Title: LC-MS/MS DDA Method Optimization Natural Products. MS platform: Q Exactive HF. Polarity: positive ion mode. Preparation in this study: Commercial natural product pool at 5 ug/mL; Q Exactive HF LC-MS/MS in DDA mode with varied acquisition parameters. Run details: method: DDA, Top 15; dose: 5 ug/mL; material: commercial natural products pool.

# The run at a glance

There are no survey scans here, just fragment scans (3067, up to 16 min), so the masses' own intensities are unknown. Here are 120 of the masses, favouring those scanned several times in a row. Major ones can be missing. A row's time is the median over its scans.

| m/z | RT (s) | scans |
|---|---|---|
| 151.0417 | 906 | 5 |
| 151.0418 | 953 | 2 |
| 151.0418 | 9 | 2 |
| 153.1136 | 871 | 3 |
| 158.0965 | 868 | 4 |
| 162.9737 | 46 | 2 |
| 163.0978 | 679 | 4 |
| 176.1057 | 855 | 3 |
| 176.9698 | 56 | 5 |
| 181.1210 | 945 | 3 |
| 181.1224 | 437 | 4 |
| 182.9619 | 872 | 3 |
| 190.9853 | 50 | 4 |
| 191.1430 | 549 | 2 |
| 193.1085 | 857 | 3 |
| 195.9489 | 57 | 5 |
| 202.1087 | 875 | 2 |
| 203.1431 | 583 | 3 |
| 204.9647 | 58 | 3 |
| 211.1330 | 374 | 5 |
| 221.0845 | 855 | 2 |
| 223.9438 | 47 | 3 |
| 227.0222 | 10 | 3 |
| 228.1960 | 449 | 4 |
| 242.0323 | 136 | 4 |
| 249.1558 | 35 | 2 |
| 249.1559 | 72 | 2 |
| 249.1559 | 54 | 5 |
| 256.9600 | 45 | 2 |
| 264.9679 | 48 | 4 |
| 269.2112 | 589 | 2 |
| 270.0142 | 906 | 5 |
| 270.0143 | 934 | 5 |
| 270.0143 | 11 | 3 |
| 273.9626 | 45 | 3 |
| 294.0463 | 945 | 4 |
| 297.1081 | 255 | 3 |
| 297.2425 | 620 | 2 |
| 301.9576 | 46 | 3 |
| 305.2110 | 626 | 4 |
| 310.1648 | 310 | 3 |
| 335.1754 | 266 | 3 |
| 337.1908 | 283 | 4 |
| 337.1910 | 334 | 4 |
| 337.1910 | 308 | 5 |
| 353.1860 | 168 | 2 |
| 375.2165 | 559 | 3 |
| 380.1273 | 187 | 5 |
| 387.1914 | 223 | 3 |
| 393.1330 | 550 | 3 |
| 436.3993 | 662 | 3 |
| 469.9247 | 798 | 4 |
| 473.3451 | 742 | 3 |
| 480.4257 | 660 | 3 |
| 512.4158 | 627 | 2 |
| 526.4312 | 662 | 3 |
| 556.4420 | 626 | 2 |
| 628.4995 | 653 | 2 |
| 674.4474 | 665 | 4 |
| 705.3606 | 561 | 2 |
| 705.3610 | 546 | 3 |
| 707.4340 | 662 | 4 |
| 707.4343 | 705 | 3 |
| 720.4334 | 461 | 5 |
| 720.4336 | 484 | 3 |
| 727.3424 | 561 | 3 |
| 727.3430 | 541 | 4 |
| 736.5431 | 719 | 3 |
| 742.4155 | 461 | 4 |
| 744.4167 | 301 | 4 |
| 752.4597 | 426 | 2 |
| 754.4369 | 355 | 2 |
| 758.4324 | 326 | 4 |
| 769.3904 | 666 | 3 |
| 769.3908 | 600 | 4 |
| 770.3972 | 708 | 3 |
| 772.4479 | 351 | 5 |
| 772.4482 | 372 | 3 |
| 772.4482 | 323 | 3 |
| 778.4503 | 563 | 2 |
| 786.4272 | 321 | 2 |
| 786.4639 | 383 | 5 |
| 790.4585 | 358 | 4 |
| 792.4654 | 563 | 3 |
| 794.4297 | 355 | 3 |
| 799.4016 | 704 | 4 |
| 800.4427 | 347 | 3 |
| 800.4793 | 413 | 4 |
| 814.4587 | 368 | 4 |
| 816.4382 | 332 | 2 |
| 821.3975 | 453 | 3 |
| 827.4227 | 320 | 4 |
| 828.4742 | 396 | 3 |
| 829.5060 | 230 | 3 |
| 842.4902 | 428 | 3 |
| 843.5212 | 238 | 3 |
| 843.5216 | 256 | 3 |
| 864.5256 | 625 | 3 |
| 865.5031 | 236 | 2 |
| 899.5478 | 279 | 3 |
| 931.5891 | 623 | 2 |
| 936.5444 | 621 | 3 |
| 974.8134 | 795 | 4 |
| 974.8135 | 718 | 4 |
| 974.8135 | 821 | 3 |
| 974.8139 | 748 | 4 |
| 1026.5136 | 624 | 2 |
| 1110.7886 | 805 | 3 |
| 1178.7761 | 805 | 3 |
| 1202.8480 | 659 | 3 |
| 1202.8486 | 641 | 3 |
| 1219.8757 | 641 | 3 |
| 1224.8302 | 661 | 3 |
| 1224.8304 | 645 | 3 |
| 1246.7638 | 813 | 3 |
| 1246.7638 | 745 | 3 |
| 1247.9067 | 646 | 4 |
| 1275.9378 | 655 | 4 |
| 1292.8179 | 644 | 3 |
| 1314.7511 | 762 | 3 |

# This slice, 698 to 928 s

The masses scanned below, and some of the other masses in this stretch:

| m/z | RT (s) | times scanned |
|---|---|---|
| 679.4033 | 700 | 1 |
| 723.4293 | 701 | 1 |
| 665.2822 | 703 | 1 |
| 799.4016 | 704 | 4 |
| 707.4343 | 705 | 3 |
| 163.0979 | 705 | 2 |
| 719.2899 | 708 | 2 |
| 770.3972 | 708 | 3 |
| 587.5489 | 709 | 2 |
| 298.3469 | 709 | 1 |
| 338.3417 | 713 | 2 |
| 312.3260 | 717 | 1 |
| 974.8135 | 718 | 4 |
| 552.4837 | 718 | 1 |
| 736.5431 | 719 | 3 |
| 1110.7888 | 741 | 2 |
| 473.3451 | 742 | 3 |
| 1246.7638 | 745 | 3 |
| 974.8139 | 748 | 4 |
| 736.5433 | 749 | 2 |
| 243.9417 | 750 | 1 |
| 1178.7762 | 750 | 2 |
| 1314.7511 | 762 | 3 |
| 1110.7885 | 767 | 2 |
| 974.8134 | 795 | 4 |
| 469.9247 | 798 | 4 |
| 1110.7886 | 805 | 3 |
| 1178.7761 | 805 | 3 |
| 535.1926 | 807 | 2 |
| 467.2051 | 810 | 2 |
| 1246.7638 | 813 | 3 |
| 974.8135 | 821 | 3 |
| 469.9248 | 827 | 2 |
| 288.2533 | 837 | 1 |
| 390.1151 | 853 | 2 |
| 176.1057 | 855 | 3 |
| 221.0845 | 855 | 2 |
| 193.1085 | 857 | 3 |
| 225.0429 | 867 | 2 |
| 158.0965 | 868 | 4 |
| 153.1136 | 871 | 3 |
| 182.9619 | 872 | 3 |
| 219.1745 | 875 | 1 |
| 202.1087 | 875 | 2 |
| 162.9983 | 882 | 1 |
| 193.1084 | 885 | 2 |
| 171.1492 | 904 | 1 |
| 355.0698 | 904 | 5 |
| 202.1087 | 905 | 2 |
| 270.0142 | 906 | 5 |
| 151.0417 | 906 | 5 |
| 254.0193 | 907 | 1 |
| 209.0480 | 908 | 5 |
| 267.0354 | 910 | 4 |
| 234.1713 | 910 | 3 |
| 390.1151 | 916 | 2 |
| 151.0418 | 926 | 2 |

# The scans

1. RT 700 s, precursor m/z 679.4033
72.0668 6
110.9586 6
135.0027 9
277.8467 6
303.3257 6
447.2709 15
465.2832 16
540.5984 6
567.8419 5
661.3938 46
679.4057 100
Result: Tentatively Monensin B, COC(C(C)C(=O)O)C(C)C1OC2(CCC(C)(C3CCC(C)(C4OC(C5OC(O)(CO)C(C)CC5C)CC4C)O3)O2)CC(O)C1C or a related isomer (C35H60O11, [M+Na]+). Class: Fatty Acyls. A better scan would help confirm this.
Structure candidates for C35H60O11 [M+Na]+, most likely first:
Monensin B, COC(C(C)C(=O)O)C(C)C1OC2(CCC(C)(C3CCC(C)(C4OC(C5OC(O)(CO)C(C)CC5C)CC4C)O3)O2)CC(O)C1C, p=0.39
something else, p=0.61
Peak assignments:
447.2709: C24H40NaO6+
465.2832: C24H42NaO7+
661.3938: C35H58NaO10+ (loss of H2O)
679.4057: C35H60NaO11+ (precursor)

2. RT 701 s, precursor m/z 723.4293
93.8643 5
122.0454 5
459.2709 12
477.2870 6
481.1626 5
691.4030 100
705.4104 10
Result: Ion C37H64NaO12+, likely [M+Na]+ of C37H64O12; structure open.
Peak assignments:
459.2709: C25H40NaO6+
691.4030: C36H60NaO11+ (loss of CH4O)

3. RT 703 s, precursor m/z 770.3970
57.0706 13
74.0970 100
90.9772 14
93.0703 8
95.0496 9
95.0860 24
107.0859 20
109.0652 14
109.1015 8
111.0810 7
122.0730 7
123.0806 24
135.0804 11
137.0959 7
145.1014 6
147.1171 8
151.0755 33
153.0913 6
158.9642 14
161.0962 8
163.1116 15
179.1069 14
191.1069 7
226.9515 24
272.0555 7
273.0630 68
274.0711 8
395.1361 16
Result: Fragments with one fitting formula: 163.1116 C11H15O+, 153.0913 C9H13O2+, 151.0755 C9H11O2+, 147.1171 C11H15+, 145.1014 C11H13+, 137.0959 C9H13O+, 135.0804 C9H11O+, 123.0806 C8H11O+, 111.0810 C7H11O+, 109.1015 C8H13+, 109.0652 C7H9O+, 107.0859 C8H11+, 95.0860 C7H11+, 95.0496 C6H7O+, 93.0703 C7H9+.

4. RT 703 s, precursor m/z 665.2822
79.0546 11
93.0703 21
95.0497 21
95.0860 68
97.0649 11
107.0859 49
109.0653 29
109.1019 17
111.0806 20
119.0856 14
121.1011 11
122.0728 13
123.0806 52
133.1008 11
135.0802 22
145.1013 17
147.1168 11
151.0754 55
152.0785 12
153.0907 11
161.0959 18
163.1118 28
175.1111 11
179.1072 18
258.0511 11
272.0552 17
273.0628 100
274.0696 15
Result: Fragments with one fitting formula: 163.1118 C11H15O+, 161.0959 C11H13O+, 151.0754 C9H11O2+, 147.1168 C11H15+, 145.1013 C11H13+, 135.0802 C9H11O+, 123.0806 C8H11O+, 121.1011 C9H13+, 119.0856 C9H11+, 111.0806 C7H11O+, 109.0653 C7H9O+, 107.0859 C8H11+, 97.0649 C6H9O+, 95.0860 C7H11+, 95.0497 C6H7O+, 93.0703 C7H9+, 79.0546 C6H7+.

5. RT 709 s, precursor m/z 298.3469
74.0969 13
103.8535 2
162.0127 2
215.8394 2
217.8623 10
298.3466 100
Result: Ion formula C20H44N+; adduct and structure open.

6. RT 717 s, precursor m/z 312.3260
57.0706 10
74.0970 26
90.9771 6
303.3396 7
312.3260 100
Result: Ion C20H42NO+, likely [M+H]+ of C20H41NO; structure open. Class: Fatty Acyls.
Structure candidates for C20H41NO [M+H]+, most likely first:
N,N-diethylhexadecanamide, CCCCCCCCCCCCCCCC(=O)N(CC)CC, p=0.12
something else, p=0.88
Peak assignments:
57.0706: C4H9+
74.0970: C4H12N+
312.3260: C20H42NO+ (precursor)

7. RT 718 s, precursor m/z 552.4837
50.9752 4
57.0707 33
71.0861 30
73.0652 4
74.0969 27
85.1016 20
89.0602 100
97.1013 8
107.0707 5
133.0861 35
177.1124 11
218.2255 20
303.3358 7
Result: Ion formula C30H66NO7+; adduct and structure open. Class: Organooxygen compounds.
Peak assignments:
57.0707: C4H9+
71.0861: C5H11+
73.0652: C4H9O+
85.1016: C6H13+
97.1013: C7H13+
107.0707: C4H11O3+

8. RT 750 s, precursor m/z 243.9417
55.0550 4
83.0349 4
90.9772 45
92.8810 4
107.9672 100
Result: Likely inorganic or metal-containing ion.

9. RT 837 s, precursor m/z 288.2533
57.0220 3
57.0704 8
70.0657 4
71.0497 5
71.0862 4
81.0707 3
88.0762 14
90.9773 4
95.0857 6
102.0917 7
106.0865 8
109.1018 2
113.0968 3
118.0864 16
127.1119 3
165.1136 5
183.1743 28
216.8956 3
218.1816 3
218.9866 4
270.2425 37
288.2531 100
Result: Ion formula C16H34NO3+; adduct and structure open.
Peak assignments:
57.0704: C4H9+
71.0497: C4H7O+
71.0862: C5H11+
81.0707: C6H9+
95.0857: C7H11+
109.1018: C8H13+
113.0968: C7H13O+
127.1119: C8H15O+
183.1743: C12H23O+
270.2425: C16H32NO2+ (loss of H2O)
288.2531: C16H34NO3+ (precursor)

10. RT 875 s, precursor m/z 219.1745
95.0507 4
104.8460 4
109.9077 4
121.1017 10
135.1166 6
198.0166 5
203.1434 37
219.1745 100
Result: Ion formula C15H23O+; adduct and structure open.
Structure candidates for C15H22O [M+H]+, most likely first:
Tumerone, CC(C)=CC(=O)CC(C)C1=CC=C(C)CC1, p=0.09
Turmerone, CC(C)=CC(=O)CC(C)C1=CCC(C)=CC1, p=0.06
CC(C)=CC(=O)C=CC1C(C)C=CCC1C, p=0.05
something else, p=0.80
Peak assignments:
121.1017: C9H13+ (loss of C6H10O)
135.1166: C10H15+ (loss of C5H8O)
203.1434: C14H19O+ (loss of CH4)
219.1745: C15H23O+ (precursor)

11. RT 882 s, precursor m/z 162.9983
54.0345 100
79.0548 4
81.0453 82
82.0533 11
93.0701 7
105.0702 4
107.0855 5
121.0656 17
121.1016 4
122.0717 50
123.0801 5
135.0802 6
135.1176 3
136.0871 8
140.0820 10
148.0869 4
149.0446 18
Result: Likely inorganic or metal-containing ion. A better scan would help confirm this.

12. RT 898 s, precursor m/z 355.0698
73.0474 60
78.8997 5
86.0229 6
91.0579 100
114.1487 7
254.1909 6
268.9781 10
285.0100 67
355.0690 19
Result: Likely siloxane background ion.

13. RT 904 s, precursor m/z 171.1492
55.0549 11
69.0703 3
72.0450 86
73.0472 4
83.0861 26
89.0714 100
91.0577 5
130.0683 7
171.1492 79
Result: Ion C9H19N2O+, likely [M+H]+ of C9H18N2O; structure open.
Structure candidates for C9H18N2O [M+H]+, most likely first:
3-Cyclohexyl-1,1-dimethylurea, CN(C)C(=O)NC1CCCCC1, p=0.15
something else, p=0.85
Peak assignments:
55.0549: C4H7+
72.0450: C3H6NO+ (loss of C6H13N)
83.0861: C6H11+ (loss of C3H8N2O)
89.0714: C3H9N2O+ (loss of C6H10)
171.1492: C9H19N2O+ (precursor)

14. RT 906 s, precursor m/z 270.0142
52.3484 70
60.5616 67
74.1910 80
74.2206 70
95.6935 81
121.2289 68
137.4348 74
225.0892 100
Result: Reads as magnesium adduct ion (MgC14H7O3Na+). A better scan would help confirm this.

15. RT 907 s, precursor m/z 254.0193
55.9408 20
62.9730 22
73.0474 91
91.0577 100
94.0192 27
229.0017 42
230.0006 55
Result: Likely metal adduct ion. A better scan would help confirm this.

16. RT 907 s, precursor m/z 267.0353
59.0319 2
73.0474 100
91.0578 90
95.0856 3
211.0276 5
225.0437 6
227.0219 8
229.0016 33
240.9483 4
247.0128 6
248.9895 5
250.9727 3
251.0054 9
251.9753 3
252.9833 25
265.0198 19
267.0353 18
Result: Likely metal adduct ion. A better scan would help confirm this.

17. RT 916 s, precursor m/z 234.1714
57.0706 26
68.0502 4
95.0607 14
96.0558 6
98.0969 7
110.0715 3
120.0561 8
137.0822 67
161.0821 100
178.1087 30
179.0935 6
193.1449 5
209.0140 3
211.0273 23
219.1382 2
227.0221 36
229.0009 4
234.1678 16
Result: Ion C12H20N5+, likely [M+H]+ of C12H19N5; structure open.
Peak assignments:
57.0706: C4H9+
68.0502: C4H6N+
95.0607: C5H7N2+
96.0558: C4H6N3+
98.0969: C6H12N+
120.0561: C6H6N3+
137.0822: C6H9N4+ (loss of C6H11N)
161.0821: C8H9N4+ (loss of C4H11N)
178.1087: C8H12N5+ (loss of C4H8)
193.1449: C10H17N4+ (loss of C2H3N)

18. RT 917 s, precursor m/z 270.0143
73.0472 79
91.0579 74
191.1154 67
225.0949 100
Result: Likely siloxane background ion. A better scan would help confirm this.

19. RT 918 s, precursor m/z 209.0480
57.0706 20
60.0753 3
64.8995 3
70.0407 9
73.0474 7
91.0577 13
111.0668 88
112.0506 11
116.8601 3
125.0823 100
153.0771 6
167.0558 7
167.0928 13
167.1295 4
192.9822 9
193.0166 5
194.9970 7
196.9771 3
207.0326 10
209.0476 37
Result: Fragments with one fitting formula: 111.0668 C4H7N4+.

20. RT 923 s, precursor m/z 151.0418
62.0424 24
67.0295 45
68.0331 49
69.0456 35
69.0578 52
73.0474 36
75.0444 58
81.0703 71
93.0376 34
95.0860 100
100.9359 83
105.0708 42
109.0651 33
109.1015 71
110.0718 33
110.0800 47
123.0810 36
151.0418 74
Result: Fragments with one fitting formula: 75.0444 C3H7O2+.

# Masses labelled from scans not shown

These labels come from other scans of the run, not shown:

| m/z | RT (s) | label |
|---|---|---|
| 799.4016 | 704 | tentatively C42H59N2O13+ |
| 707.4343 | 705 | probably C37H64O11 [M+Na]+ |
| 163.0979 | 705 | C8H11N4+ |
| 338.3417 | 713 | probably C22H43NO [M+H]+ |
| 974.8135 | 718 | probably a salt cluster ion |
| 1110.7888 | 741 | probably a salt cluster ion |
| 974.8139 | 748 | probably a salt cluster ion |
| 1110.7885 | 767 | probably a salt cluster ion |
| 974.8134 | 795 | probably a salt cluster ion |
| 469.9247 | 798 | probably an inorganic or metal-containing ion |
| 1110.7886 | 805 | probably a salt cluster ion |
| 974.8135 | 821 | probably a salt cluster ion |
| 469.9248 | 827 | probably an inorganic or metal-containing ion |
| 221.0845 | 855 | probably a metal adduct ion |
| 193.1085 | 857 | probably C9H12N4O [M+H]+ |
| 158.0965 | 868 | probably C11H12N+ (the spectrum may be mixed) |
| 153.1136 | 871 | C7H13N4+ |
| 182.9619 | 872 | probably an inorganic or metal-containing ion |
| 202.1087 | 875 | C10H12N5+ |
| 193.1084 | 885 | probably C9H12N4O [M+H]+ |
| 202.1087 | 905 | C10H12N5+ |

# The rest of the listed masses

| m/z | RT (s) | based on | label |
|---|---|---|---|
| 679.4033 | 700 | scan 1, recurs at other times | tentatively Monensin B or an isomer, C35H60O11 [M+Na]+ (perhaps background, or a peak's tail) |
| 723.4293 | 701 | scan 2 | probably C37H64O12 [M+Na]+ |
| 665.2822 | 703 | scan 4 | unlabelled |
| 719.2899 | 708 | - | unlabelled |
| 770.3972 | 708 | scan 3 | unlabelled |
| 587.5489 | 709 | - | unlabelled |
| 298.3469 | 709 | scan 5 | probably C20H44N+ |
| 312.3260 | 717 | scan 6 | probably C20H41NO [M+H]+ |
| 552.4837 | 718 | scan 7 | C30H66NO7+ |
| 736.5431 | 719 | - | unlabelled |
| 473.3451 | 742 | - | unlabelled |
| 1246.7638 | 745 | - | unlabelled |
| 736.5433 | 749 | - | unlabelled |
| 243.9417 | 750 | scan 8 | probably an inorganic or metal-containing ion |
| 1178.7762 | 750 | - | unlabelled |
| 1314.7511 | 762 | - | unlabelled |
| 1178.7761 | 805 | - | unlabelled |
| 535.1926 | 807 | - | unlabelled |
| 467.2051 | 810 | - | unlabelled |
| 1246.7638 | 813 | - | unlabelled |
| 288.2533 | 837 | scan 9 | C16H34NO3+ |
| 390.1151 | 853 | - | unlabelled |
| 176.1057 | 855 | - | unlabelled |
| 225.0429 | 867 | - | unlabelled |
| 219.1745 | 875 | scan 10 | C15H23O+ |
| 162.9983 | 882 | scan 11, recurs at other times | probably an inorganic or metal-containing ion (perhaps background, or a peak's tail) |
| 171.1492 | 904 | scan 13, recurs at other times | probably C9H18N2O [M+H]+ (perhaps background, or a peak's tail) |
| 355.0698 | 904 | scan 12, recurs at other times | probably a siloxane background ion (perhaps background, or a peak's tail) |
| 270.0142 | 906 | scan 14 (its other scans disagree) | probably a magnesium adduct ion |
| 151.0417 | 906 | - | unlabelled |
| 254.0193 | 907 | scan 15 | probably a metal adduct ion |
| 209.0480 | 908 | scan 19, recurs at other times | unlabelled (perhaps background, or a peak's tail) |
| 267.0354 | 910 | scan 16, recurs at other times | probably a metal adduct ion (perhaps background, or a peak's tail) |
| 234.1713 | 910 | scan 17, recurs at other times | probably C12H19N5 [M+H]+ (perhaps background, or a peak's tail) |
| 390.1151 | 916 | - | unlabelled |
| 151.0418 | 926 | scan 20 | unlabelled |